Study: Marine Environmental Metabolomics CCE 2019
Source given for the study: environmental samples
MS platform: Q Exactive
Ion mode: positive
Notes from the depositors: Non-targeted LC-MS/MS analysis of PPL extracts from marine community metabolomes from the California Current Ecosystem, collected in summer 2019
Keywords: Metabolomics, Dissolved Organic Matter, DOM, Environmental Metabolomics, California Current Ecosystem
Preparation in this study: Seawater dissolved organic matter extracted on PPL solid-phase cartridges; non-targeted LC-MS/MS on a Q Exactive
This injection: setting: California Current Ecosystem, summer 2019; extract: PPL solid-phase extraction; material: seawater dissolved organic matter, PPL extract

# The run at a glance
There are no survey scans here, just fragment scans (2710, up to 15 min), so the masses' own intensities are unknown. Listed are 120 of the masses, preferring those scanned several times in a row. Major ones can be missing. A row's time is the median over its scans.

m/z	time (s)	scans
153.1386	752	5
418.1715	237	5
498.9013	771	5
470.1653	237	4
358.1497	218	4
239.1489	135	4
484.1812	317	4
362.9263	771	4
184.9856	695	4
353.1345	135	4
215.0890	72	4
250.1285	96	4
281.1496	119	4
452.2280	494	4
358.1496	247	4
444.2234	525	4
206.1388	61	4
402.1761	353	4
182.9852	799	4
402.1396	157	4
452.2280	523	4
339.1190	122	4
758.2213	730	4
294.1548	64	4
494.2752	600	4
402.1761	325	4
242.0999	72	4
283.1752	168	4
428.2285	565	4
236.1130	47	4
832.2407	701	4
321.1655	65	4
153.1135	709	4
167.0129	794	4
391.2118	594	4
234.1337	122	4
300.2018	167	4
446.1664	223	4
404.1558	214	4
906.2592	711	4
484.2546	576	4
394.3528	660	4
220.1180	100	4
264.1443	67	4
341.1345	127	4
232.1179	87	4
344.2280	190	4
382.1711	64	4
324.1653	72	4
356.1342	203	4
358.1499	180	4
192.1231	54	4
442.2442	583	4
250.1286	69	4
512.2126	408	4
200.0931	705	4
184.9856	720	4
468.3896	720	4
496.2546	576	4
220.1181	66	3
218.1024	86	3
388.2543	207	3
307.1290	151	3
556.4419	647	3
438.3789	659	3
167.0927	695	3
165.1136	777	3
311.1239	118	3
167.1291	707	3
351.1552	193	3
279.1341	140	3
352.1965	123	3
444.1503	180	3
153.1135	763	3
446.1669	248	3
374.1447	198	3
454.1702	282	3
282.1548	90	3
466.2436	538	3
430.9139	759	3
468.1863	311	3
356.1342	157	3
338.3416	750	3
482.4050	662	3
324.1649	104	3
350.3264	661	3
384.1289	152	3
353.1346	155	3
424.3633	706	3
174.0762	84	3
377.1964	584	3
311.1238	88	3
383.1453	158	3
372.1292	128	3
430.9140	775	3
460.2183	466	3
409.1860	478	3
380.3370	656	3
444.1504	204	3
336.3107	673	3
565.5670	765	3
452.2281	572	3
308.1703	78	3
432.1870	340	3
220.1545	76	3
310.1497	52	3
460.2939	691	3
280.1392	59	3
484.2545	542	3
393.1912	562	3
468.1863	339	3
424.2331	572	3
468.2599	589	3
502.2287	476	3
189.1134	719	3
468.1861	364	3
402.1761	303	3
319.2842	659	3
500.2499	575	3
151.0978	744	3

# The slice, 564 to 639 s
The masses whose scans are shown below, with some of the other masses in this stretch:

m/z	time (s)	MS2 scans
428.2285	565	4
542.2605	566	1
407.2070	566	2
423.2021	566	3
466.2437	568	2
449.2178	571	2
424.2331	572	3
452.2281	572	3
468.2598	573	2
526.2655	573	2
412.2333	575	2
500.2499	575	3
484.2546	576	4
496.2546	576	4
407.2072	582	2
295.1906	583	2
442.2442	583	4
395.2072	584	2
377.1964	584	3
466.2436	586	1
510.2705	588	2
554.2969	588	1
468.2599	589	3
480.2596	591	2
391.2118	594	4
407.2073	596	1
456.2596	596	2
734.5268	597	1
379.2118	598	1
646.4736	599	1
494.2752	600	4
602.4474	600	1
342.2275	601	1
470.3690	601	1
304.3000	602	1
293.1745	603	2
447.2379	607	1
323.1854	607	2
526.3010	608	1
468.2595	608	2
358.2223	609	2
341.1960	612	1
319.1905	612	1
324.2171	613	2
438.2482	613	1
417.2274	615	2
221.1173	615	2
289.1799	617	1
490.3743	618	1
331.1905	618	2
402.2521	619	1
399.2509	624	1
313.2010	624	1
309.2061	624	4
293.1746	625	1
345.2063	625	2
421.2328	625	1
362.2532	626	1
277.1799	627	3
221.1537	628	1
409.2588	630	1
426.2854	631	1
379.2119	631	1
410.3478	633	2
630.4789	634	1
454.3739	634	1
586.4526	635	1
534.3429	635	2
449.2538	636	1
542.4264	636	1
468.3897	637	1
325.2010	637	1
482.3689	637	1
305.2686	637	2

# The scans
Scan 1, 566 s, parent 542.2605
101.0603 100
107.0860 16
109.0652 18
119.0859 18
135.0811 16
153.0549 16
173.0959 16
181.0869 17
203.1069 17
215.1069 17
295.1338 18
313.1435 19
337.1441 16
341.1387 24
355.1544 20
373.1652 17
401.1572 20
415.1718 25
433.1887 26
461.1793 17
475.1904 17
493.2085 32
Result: Ion C26H40NO11+, likely [M+NH4]+ of C26H36O11; structure open.
Fragment ions:
  493.2085 C25H33O10+
  433.1887 C23H29O8+
  295.1338 C19H19O3+
  215.1069 C14H15O2+
  203.1069 C13H15O2+
  181.0869 C10H13O3+
  173.0959 C12H13O+
  153.0549 C8H9O3+
  135.0811 C9H11O+
  119.0859 C9H11+
  109.0652 C7H9O+
  107.0860 C8H11+
  101.0603 C5H9O2+

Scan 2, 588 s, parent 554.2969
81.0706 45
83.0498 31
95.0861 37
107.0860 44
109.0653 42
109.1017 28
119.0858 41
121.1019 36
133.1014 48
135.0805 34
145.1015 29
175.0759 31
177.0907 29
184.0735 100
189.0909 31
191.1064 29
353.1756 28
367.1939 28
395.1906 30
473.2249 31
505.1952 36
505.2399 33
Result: Low-mass fragments fit 145.1015 C11H13+, 133.1014 C10H13+, 121.1019 C9H13+, 119.0858 C9H11+, 109.1017 C8H13+, 109.0653 C7H9O+, 107.0860 C8H11+, 95.0861 C7H11+, 83.0498 C5H7O+, 81.0706 C6H9+. Formula: undetermined. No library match.

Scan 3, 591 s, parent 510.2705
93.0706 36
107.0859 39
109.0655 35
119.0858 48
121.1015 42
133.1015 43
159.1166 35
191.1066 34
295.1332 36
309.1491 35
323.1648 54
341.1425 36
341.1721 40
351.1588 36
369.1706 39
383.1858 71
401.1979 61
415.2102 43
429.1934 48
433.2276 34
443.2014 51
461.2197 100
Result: Composition C26H40NO9+; not identified further.
Fragment ions:
  461.2197 C25H33O8+
  429.1934 C24H29O7+
  401.1979 C23H29O6+
  383.1858 C23H27O5+
  191.1066 C12H15O2+
  159.1166 C12H15+
  133.1015 C10H13+
  121.1015 C9H13+
  119.0858 C9H11+
  109.0655 C7H9O+
  107.0859 C8H11+
  93.0706 C7H9+

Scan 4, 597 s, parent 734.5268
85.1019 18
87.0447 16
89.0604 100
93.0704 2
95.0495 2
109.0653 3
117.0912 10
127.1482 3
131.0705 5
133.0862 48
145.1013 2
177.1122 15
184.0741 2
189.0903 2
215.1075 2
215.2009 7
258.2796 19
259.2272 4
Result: Ion C35H76NO14+, likely [M+NH4]+ of C35H72O14; structure open. Class: Organooxygen compounds.
Fragment ions:
  259.2272 C15H31O3+
  258.2796 C16H36NO+
  215.2009 C13H27O2+
  177.1122 C8H17O4+
  133.0862 C6H13O3+
  131.0705 C6H11O3+
  117.0912 C6H13O2+
  89.0604 C4H9O2+
  87.0447 C4H7O2+
  85.1019 C6H13+
Possible structures for C35H72O14 [M+NH4]+ (probability):
  0.48 CCCCCCCCCOCCOCCOCCOCCOCCOCCOCCOCCOCCOCCOCCOCCOCCO
  0.52 other

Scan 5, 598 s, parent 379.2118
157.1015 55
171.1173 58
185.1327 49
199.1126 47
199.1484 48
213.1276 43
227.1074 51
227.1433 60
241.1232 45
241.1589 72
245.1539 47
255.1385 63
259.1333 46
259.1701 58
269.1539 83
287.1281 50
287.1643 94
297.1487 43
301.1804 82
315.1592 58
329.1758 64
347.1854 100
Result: Composition C21H31O6+; not identified further.
Fragment ions:
  347.1854 C20H27O5+ loss of CH4O
  329.1758 C20H25O4+
  315.1592 C19H23O4+
  301.1804 C19H25O3+ loss of C2H6O3
  297.1487 C19H21O3+
  287.1643 C18H23O3+ loss of C3H8O3
  269.1539 C18H21O2+
  259.1701 C17H23O2+
  259.1333 C16H19O3+
  245.1539 C16H21O2+
  241.1589 C17H21O+
  227.1433 C16H19O+
  213.1276 C15H17O+
  199.1484 C15H19+
  199.1126 C14H15O+
  185.1327 C14H17+
  171.1173 C13H15+
  157.1015 C12H13+

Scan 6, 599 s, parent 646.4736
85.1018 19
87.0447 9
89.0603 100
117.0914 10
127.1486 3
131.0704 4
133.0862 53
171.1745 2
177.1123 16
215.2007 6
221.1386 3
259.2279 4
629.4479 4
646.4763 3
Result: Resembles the [M+NH4]+ spectrum of Polidocanol (CCCCCCCCCCCCOCCOCCOCCOCCOCCOCCOCCOCCOCCO, m/z 600.4681); the precursor differs by +CH2O2. Formula C31H64O12, [M+NH4]+. The formula is firmer than the structure.
Fragment ions:
  646.4763 C31H68NO12+ precursor
  629.4479 C31H65O12+ loss of NH3
  259.2279 C15H31O3+
  221.1386 C10H21O5+
  215.2007 C13H27O2+
  177.1123 C8H17O4+
  133.0862 C6H13O3+
  131.0704 C6H11O3+
  127.1486 C9H19+
  117.0914 C6H13O2+
  89.0603 C4H9O2+
  87.0447 C4H7O2+
  85.1018 C6H13+

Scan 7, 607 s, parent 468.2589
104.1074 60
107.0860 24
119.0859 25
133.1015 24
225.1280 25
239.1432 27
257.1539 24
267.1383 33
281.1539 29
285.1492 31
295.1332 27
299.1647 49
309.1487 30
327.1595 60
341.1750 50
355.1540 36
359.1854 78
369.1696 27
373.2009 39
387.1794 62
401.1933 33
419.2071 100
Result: Composition C24H38NO8+; not identified further.
Fragment ions:
  419.2071 C23H31O7+
  359.1854 C21H27O5+
  341.1750 C21H25O4+
  257.1539 C17H21O2+
  239.1432 C17H19O+
  225.1280 C16H17O+
  133.1015 C10H13+
  119.0859 C9H11+
  107.0860 C8H11+

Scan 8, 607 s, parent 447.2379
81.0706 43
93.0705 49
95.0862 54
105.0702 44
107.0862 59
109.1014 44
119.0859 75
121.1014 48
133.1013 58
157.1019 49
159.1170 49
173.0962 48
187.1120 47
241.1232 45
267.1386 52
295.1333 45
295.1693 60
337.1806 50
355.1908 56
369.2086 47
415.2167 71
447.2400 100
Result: Composition C25H35O7+; not identified further.
Fragment ions:
  447.2400 C25H35O7+ precursor
  369.2086 C23H29O4+ loss of C2H6O3
  355.1908 C22H27O4+ loss of C3H8O3
  337.1806 C22H25O3+
  267.1386 C18H19O2+
  241.1232 C16H17O2+
  187.1120 C13H15O+
  173.0962 C12H13O+
  159.1170 C12H15+
  157.1019 C12H13+
  133.1013 C10H13+
  121.1014 C9H13+
  119.0859 C9H11+
  109.1014 C8H13+
  107.0862 C8H11+
  105.0702 C8H9+
  95.0862 C7H11+
  93.0705 C7H9+
  81.0706 C6H9+

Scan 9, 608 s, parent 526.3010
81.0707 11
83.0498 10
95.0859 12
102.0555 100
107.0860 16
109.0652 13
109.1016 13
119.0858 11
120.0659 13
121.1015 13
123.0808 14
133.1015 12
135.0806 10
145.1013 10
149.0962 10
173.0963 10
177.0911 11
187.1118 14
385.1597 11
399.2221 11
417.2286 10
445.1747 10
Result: Ion formula probably C27H44NO9+.
Fragment ions:
  417.2286 C24H33O6+
  187.1118 C13H15O+
  177.0911 C11H13O2+
  173.0963 C12H13O+
  149.0962 C10H13O+
  145.1013 C11H13+
  135.0806 C9H11O+
  133.1015 C10H13+
  123.0808 C8H11O+
  121.1015 C9H13+
  120.0659 C4H10NO3+
  119.0858 C9H11+
  109.1016 C8H13+
  109.0652 C7H9O+
  107.0860 C8H11+
  102.0555 C4H8NO2+
  95.0859 C7H11+
  83.0498 C5H7O+
  81.0707 C6H9+

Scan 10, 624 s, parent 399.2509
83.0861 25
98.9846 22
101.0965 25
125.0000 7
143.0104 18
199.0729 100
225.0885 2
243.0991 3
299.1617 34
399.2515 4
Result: Best structure, with high confidence: Tri(butoxyethyl)phosphate, CCCCOCCOP(=O)(OCCOCCCC)OCCOCCCC (C18H39O7P, [M+H]+). Class: Organic phosphoric acids and derivatives.
Fragment ions:
  399.2515 C18H40O7P+ precursor
  199.0729 C6H16O5P+
  143.0104 C2H8O5P+
  125.0000 C2H6O4P+
  101.0965 C6H13O+
  98.9846 H4O4P+
  83.0861 C6H11+
Possible structures for C18H39O7P [M+H]+ (probability):
  0.90 Tri(butoxyethyl)phosphate, CCCCOCCOP(=O)(OCCOCCCC)OCCOCCCC
  0.10 other

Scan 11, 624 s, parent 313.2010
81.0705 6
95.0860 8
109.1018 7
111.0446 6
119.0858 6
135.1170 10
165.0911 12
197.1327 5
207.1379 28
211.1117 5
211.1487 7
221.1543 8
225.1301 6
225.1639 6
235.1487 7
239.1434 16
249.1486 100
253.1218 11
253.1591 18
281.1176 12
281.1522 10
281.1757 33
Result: Ion C17H29O5+, likely [M+H]+ of C17H28O5; structure open.
Fragment ions:
  281.1757 C16H25O4+ loss of CH4O
  249.1486 C15H21O3+
  221.1543 C14H21O2+ loss of C3H8O3
  211.1487 C16H19+
  211.1117 C15H15O+
  207.1379 C13H19O2+
  197.1327 C15H17+
  165.0911 C10H13O2+
  135.1170 C10H15+
  119.0858 C9H11+
  111.0446 C6H7O2+
  109.1018 C8H13+
  95.0860 C7H11+
  81.0705 C6H9+

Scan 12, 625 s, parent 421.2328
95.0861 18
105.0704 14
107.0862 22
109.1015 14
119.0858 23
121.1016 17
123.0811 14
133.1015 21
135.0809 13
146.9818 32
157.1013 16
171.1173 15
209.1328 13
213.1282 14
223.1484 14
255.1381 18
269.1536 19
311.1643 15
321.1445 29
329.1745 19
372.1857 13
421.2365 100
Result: Appears at about the same time as scan 10, and the two masses fit one molecule, C18H39O7P, as [M+H]+ there and [M+Na]+ here. [M+Na]+ of C18H39O7P, probably Tri(butoxyethyl)phosphate, CCCCOCCOP(=O)(OCCOCCCC)OCCOCCCC. Class: Organic phosphoric acids and derivatives. A better scan would help confirm this.
Fragment ions:
  421.2365 C18H39NaO7P+ precursor
  329.1745 C13H30O7P+ loss of C5H9Na
  321.1445 C12H27NaO6P+
  311.1643 C13H28O6P+
  223.1484 C17H19+
  213.1282 C15H17O+
  209.1328 C16H17+
  171.1173 C13H15+
  157.1013 C12H13+
  146.9818 C2H5NaO4P+
  135.0809 C9H11O+
  133.1015 C10H13+
  123.0811 C8H11O+
  121.1016 C9H13+
  119.0858 C9H11+
  109.1015 C8H13+
  107.0862 C8H11+
  105.0704 C8H9+
  95.0861 C7H11+
Possible structures for C18H39O7P [M+Na]+ (probability):
  0.72 Tri(butoxyethyl)phosphate, CCCCOCCOP(=O)(OCCOCCCC)OCCOCCCC
  0.06 tris[2-(2-methylpropoxy)ethyl] phosphate, CC(C)COCCOP(=O)(OCCOCC(C)C)OCCOCC(C)C
  0.22 other

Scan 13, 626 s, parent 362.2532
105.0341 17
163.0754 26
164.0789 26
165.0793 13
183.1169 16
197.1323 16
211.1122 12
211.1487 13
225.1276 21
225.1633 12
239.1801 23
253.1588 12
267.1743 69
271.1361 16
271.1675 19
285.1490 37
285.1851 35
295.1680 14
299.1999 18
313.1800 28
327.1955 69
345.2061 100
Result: Composition C18H36NO6+; not identified further. A better scan would help confirm this. Much of the strong signal is not assigned to this ion.

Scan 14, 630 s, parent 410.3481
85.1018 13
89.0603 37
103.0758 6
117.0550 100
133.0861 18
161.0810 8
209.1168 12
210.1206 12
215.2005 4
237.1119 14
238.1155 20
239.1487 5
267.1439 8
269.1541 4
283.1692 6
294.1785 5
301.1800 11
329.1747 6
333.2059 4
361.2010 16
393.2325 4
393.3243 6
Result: [M+NH4]+ of C21H44O6; a weak lead is 2-[2-[2-[2-(2-undecoxyethoxy)ethoxy]ethoxy]ethoxy]ethanol, CCCCCCCCCCCOCCOCCOCCOCCOCCO or something close to it. Class: Organooxygen compounds. A better scan would help confirm this.
Fragment ions:
  215.2005 C13H27O2+
  161.0810 C7H13O4+
  117.0550 C5H9O3+
  103.0758 C5H11O2+
  85.1018 C6H13+

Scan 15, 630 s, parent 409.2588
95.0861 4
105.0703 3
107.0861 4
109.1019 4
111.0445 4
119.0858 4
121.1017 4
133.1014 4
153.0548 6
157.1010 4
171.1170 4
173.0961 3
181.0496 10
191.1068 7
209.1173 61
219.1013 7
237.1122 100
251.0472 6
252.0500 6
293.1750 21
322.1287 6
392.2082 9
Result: Ion C23H37O6+, likely [M+H]+ of C23H36O6; structure open.
Fragment ions:
  293.1750 C17H25O4+
  237.1122 C13H17O4+
  209.1173 C12H17O3+
  191.1068 C12H15O2+
  181.0496 C9H9O4+
  153.0548 C8H9O3+
  133.1014 C10H13+
  119.0858 C9H11+
  109.1019 C8H13+

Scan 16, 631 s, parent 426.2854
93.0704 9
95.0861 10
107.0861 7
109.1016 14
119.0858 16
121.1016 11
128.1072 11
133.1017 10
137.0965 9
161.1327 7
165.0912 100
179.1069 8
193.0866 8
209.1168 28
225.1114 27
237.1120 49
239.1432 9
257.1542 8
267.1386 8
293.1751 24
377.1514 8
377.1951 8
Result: Appears at about the same time as scan 15, and the two masses fit one molecule, C23H36O6, as [M+H]+ there and [M+NH4]+ here. That would make the ion C23H40NO6+.
Fragment ions:
  293.1751 C17H25O4+
  193.0866 C11H13O3+
  179.1069 C11H15O2+
  165.0912 C10H13O2+
  161.1327 C12H17+
  137.0965 C9H13O+
  133.1017 C10H13+
  121.1016 C9H13+
  119.0858 C9H11+
  109.1016 C8H13+
  107.0861 C8H11+
  95.0861 C7H11+
  93.0704 C7H9+

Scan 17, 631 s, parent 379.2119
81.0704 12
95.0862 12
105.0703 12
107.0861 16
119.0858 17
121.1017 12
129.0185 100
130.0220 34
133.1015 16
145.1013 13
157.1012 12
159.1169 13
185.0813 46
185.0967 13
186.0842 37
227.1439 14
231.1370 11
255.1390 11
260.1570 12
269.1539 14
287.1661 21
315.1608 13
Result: Ion C21H31O6+, likely [M+H]+ of C21H30O6; structure open. A better scan would help confirm this.
Fragment ions:
  315.1608 C19H23O4+
  287.1661 C18H23O3+ loss of C3H8O3
  269.1539 C18H21O2+
  260.1570 C20H20+•
  227.1439 C16H19O+
  185.0967 C13H13O+
  185.0813 C9H13O4+
  159.1169 C12H15+
  157.1012 C12H13+
  145.1013 C11H13+
  133.1015 C10H13+
  129.0185 C5H5O4+
  121.1017 C9H13+
  119.0858 C9H11+
  107.0861 C8H11+
  105.0703 C8H9+
  95.0862 C7H11+
  81.0704 C6H9+
Possible structures for C21H30O6 [M+H]+ (probability):
  0.17 6-beta-Hydroxycortisol, CC12CCC(=O)C=C1C(O)CC1C2C(O)CC2(C)C1CCC2(O)C(=O)CO
  0.83 other

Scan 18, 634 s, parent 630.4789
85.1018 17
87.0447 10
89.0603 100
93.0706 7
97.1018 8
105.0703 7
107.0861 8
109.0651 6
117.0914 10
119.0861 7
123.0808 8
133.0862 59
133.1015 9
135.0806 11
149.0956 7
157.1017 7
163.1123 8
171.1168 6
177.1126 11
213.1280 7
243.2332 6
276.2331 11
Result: Low-mass fragments fit 163.1123 C11H15O+, 157.1017 C12H13+, 133.1015 C10H13+, 133.0862 C6H13O3+, 123.0808 C8H11O+, 119.0861 C9H11+, 117.0914 C6H13O2+, 109.0651 C7H9O+, 107.0861 C8H11+, 105.0703 C8H9+, 97.1018 C7H13+, 93.0706 C7H9+, 89.0603 C4H9O2+, 87.0447 C4H7O2+, 85.1018 C6H13+. Formula: undetermined. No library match.

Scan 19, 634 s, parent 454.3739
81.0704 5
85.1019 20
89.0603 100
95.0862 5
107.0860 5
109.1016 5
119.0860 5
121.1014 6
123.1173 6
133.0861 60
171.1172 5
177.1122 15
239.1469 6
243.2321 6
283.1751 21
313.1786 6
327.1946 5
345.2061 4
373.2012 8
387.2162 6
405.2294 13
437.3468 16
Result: [M+NH4]+ of C23H48O7; a weak lead is CCCCCCCCCCCOCCOCCOCCOCCOCCOCCO or something close to it. Class: Organooxygen compounds.
Fragment ions:
  243.2321 C15H31O2+
  177.1122 C8H17O4+
  171.1172 C13H15+
  133.0861 C6H13O3+
  123.1173 C9H15+
  121.1014 C9H13+
  119.0860 C9H11+
  109.1016 C8H13+
  107.0860 C8H11+
  95.0862 C7H11+
  89.0603 C4H9O2+
  85.1019 C6H13+
  81.0704 C6H9+

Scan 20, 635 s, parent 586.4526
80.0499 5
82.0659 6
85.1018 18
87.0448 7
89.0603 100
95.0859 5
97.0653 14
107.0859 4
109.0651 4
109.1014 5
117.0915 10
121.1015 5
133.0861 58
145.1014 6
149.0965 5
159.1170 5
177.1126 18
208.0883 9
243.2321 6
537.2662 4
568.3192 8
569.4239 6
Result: [M+NH4]+ of C29H60O10; a weak lead is CCCCCCCCCCCOCCOCCOCCOCCOCCOCCOCCOCCOCCO or something close to it. Class: Organooxygen compounds.
Fragment ions:
  243.2321 C15H31O2+
  177.1126 C8H17O4+
  159.1170 C12H15+
  149.0965 C10H13O+
  145.1014 C11H13+
  133.0861 C6H13O3+
  121.1015 C9H13+
  117.0915 C6H13O2+
  109.1014 C8H13+
  109.0651 C7H9O+
  107.0859 C8H11+
  97.0653 C6H9O+
  95.0859 C7H11+
  89.0603 C4H9O2+
  87.0448 C4H7O2+
  85.1018 C6H13+

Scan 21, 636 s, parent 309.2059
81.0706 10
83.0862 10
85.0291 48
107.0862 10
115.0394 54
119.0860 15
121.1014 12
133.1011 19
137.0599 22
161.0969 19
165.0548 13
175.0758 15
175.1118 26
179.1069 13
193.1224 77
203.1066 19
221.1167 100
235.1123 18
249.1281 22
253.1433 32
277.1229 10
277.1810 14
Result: Ion C18H29O4+, likely [M+H]+ of C18H28O4; structure open.
Fragment ions:
  277.1810 C17H25O3+ loss of CH4O
  193.1224 C12H17O2+
  179.1069 C11H15O2+
  175.1118 C12H15O+
  165.0548 C9H9O3+
  161.0969 C11H13O+
  137.0599 C8H9O2+
  133.1011 C10H13+
  121.1014 C9H13+
  119.0860 C9H11+
  115.0394 C5H7O3+
  107.0862 C8H11+
  85.0291 C4H5O2+
  83.0862 C6H11+
  81.0706 C6H9+

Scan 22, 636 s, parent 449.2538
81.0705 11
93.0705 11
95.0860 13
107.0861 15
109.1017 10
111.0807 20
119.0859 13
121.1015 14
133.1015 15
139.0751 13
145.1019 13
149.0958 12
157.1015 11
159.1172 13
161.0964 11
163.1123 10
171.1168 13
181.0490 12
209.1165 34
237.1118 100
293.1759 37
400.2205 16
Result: Composition C25H37O7+; not identified further.
Fragment ions:
  293.1759 C17H25O4+
  171.1168 C13H15+
  163.1123 C11H15O+
  161.0964 C11H13O+
  159.1172 C12H15+
  157.1015 C12H13+
  149.0958 C10H13O+
  145.1019 C11H13+
  139.0751 C8H11O2+
  133.1015 C10H13+
  121.1015 C9H13+
  119.0859 C9H11+
  111.0807 C7H11O+
  109.1017 C8H13+
  107.0861 C8H11+
  95.0860 C7H11+
  93.0705 C7H9+
  81.0705 C6H9+

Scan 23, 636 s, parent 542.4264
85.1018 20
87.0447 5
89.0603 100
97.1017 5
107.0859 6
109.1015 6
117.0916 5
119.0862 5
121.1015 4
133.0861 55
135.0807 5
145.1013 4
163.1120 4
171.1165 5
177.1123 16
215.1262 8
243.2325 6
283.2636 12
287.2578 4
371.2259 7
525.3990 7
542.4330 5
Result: Ion C27H60NO9+, likely [M+NH4]+ of C27H56O9; structure open. Class: Organooxygen compounds.
Fragment ions:
  542.4330 C27H60NO9+ precursor
  283.2636 C18H35O2+
  243.2325 C15H31O2+
  177.1123 C8H17O4+
  163.1120 C11H15O+
  145.1013 C11H13+
  135.0807 C9H11O+
  133.0861 C6H13O3+
  121.1015 C9H13+
  119.0862 C9H11+
  117.0916 C6H13O2+
  109.1015 C8H13+
  107.0859 C8H11+
  97.1017 C7H13+
  89.0603 C4H9O2+
  87.0447 C4H7O2+
  85.1018 C6H13+
Possible structures for C27H56O9 [M+NH4]+ (probability):
  0.52 CCCCCCCCCCCOCCOCCOCCOCCOCCOCCOCCOCCO
  0.48 other

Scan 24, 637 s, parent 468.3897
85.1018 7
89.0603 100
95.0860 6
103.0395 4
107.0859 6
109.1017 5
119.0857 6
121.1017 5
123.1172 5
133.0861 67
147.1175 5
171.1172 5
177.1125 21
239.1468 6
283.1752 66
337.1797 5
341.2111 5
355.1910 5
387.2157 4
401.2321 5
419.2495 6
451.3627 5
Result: Ion C24H54NO7+, likely [M+NH4]+ of C24H50O7; structure open. Class: Organooxygen compounds.
Fragment ions:
  171.1172 C13H15+
  147.1175 C11H15+
  123.1172 C9H15+
  121.1017 C9H13+
  119.0857 C9H11+
  109.1017 C8H13+
  107.0859 C8H11+
  103.0395 C4H7O3+
  95.0860 C7H11+
  85.1018 C6H13+
Possible structures for C24H50O7 [M+NH4]+ (probability):
  0.38 Hexaethylene glycol monododecyl ether, CCCCCCCCCCCCOCCOCCOCCOCCOCCOCCO
  0.05 CCCCCCCCCCC(C)OCCOCCOCCOCCOCCOCCO (in silico)
  0.57 other

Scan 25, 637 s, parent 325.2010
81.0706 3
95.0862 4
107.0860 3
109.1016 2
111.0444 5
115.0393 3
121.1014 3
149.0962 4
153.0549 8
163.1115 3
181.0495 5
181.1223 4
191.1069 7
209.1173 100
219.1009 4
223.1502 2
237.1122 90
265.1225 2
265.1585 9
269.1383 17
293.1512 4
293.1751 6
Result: Ion C18H29O5+, likely [M+H]+ of C18H28O5; structure open.
Fragment ions:
  293.1751 C17H25O4+ loss of CH4O
  237.1122 C13H17O4+ loss of C5H12O
  209.1173 C12H17O3+
  191.1069 C12H15O2+
  181.0495 C9H9O4+
  153.0549 C8H9O3+
  111.0444 C6H7O2+

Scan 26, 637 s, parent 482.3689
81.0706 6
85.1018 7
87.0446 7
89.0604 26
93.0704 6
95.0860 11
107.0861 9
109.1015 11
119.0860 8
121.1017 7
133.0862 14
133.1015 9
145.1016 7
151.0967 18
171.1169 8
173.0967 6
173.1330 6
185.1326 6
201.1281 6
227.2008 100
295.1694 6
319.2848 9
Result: Ion C24H52NO8+, likely [M+NH4]+ of C24H48O8; structure open. A better scan would help confirm this.
Fragment ions:
  319.2848 C18H39O4+
  227.2008 C14H27O2+
  201.1281 C14H17O+
  185.1326 C14H17+
  173.1330 C13H17+
  173.0967 C12H13O+
  171.1169 C13H15+
  151.0967 C6H15O4+
  145.1016 C11H13+
  133.1015 C10H13+
  133.0862 C6H13O3+
  121.1017 C9H13+
  119.0860 C9H11+
  109.1015 C8H13+
  107.0861 C8H11+
  95.0860 C7H11+
  93.0704 C7H9+
  89.0604 C4H9O2+
  87.0446 C4H7O2+
  85.1018 C6H13+
  81.0706 C6H9+
Possible structures for C24H48O8 [M+NH4]+ (probability):
  0.12 CCCCCCCCCCCC(=O)OCCOCCOCCOCCOCCOCCO
  0.88 other

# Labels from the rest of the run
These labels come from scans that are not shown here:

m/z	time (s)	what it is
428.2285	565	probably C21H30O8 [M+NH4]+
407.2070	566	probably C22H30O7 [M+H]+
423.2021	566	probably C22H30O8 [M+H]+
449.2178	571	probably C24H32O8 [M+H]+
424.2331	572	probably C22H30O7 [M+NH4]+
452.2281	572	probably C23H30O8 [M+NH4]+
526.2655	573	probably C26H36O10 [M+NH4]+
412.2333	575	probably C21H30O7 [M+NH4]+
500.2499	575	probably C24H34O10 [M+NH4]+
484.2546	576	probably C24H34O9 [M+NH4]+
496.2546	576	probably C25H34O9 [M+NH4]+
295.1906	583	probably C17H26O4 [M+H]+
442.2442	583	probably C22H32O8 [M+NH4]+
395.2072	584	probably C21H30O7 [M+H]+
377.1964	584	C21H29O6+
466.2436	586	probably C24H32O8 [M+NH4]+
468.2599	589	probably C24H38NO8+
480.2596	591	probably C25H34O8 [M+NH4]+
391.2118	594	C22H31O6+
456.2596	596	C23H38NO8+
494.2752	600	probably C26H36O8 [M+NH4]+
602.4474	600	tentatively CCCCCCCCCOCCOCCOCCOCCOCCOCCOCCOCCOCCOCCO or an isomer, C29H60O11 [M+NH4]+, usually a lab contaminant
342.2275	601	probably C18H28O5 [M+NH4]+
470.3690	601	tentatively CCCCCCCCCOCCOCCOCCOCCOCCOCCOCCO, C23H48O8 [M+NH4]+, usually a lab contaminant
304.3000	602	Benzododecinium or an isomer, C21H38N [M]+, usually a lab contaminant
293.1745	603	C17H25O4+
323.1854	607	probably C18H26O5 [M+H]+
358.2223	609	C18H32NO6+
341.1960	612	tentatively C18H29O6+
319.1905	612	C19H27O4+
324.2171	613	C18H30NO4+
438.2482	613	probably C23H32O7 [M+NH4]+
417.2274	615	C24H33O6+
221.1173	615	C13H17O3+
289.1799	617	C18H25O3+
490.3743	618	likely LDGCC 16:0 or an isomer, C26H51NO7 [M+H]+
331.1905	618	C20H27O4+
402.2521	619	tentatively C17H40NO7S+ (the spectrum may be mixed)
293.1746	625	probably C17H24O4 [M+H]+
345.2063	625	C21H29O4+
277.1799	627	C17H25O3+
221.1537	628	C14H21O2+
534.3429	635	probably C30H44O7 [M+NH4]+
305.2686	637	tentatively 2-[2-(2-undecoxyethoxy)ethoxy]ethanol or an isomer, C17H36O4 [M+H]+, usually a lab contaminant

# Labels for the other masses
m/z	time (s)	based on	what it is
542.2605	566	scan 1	probably C26H36O11 [M+NH4]+
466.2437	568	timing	probably [M+NH4]+ of the molecule that gives 449.2178 (C24H32O8)
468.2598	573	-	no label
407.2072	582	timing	probably [M+H-H2O]+ of the molecule that gives 442.2442 (C22H32O8)
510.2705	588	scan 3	C26H40NO9+
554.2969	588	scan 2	no label
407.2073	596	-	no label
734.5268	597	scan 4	probably C35H72O14 [M+NH4]+
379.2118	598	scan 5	C21H31O6+
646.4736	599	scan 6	probably C31H64O12 [M+NH4]+, in a PEG-type series, so probably a contaminant
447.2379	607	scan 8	C25H35O7+
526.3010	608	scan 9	tentatively C27H44NO9+
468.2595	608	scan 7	C24H38NO8+
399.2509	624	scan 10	Tri(butoxyethyl)phosphate, C18H39O7P [M+H]+, usually a lab contaminant
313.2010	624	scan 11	probably C17H28O5 [M+H]+
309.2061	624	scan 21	probably C18H28O4 [M+H]+
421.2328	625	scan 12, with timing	probably [M+Na]+ of the molecule that gives 399.2509 (Tri(butoxyethyl)phosphate), usually a lab contaminant
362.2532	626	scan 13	probably C18H36NO6+ (the spectrum may be mixed)
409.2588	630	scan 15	probably C23H36O6 [M+H]+
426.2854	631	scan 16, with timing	probably [M+NH4]+ of the molecule that gives 409.2588 (C23H36O6)
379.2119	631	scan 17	probably C21H30O6 [M+H]+
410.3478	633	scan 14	tentatively 2-[2-[2-[2-(2-undecoxyethoxy)ethoxy]ethoxy]ethoxy]ethanol or an isomer, C21H44O6 [M+NH4]+, usually a lab contaminant
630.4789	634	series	probably a PEG-type polymer or detergent, one of a series with steps of C2H4O
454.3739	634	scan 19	tentatively CCCCCCCCCCCOCCOCCOCCOCCOCCOCCO or an isomer, C23H48O7 [M+NH4]+, usually a lab contaminant
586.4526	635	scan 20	tentatively CCCCCCCCCCCOCCOCCOCCOCCOCCOCCOCCOCCOCCO or an isomer, C29H60O10 [M+NH4]+, usually a lab contaminant
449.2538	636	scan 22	C25H37O7+
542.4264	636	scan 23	probably C27H56O9 [M+NH4]+, in a PEG-type series, so probably a contaminant
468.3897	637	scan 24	probably C24H50O7 [M+NH4]+, in a PEG-type series, so probably a contaminant
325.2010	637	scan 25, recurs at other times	probably C18H28O5 [M+H]+ (perhaps background, or a peak's tail)
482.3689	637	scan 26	probably C24H48O8 [M+NH4]+

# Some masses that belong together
- At 571 s, 2 masses probably come from one molecule, C24H32O8: 449.2178 [M+H]+ and 466.2437 [M+NH4]+.
- At 583 s, 2 masses probably come from one molecule, C22H32O8: 442.2442 [M+NH4]+ and 407.2072 [M+H-H2O]+.
- At 624 s, 2 masses probably come from one molecule, Tri(butoxyethyl)phosphate (C18H39O7P), usually a lab contaminant: 399.2509 [M+H]+ and 421.2328 [M+Na]+.
- At 630 s, 2 masses probably come from one molecule, C23H36O6: 409.2588 [M+H]+ and 426.2854 [M+NH4]+.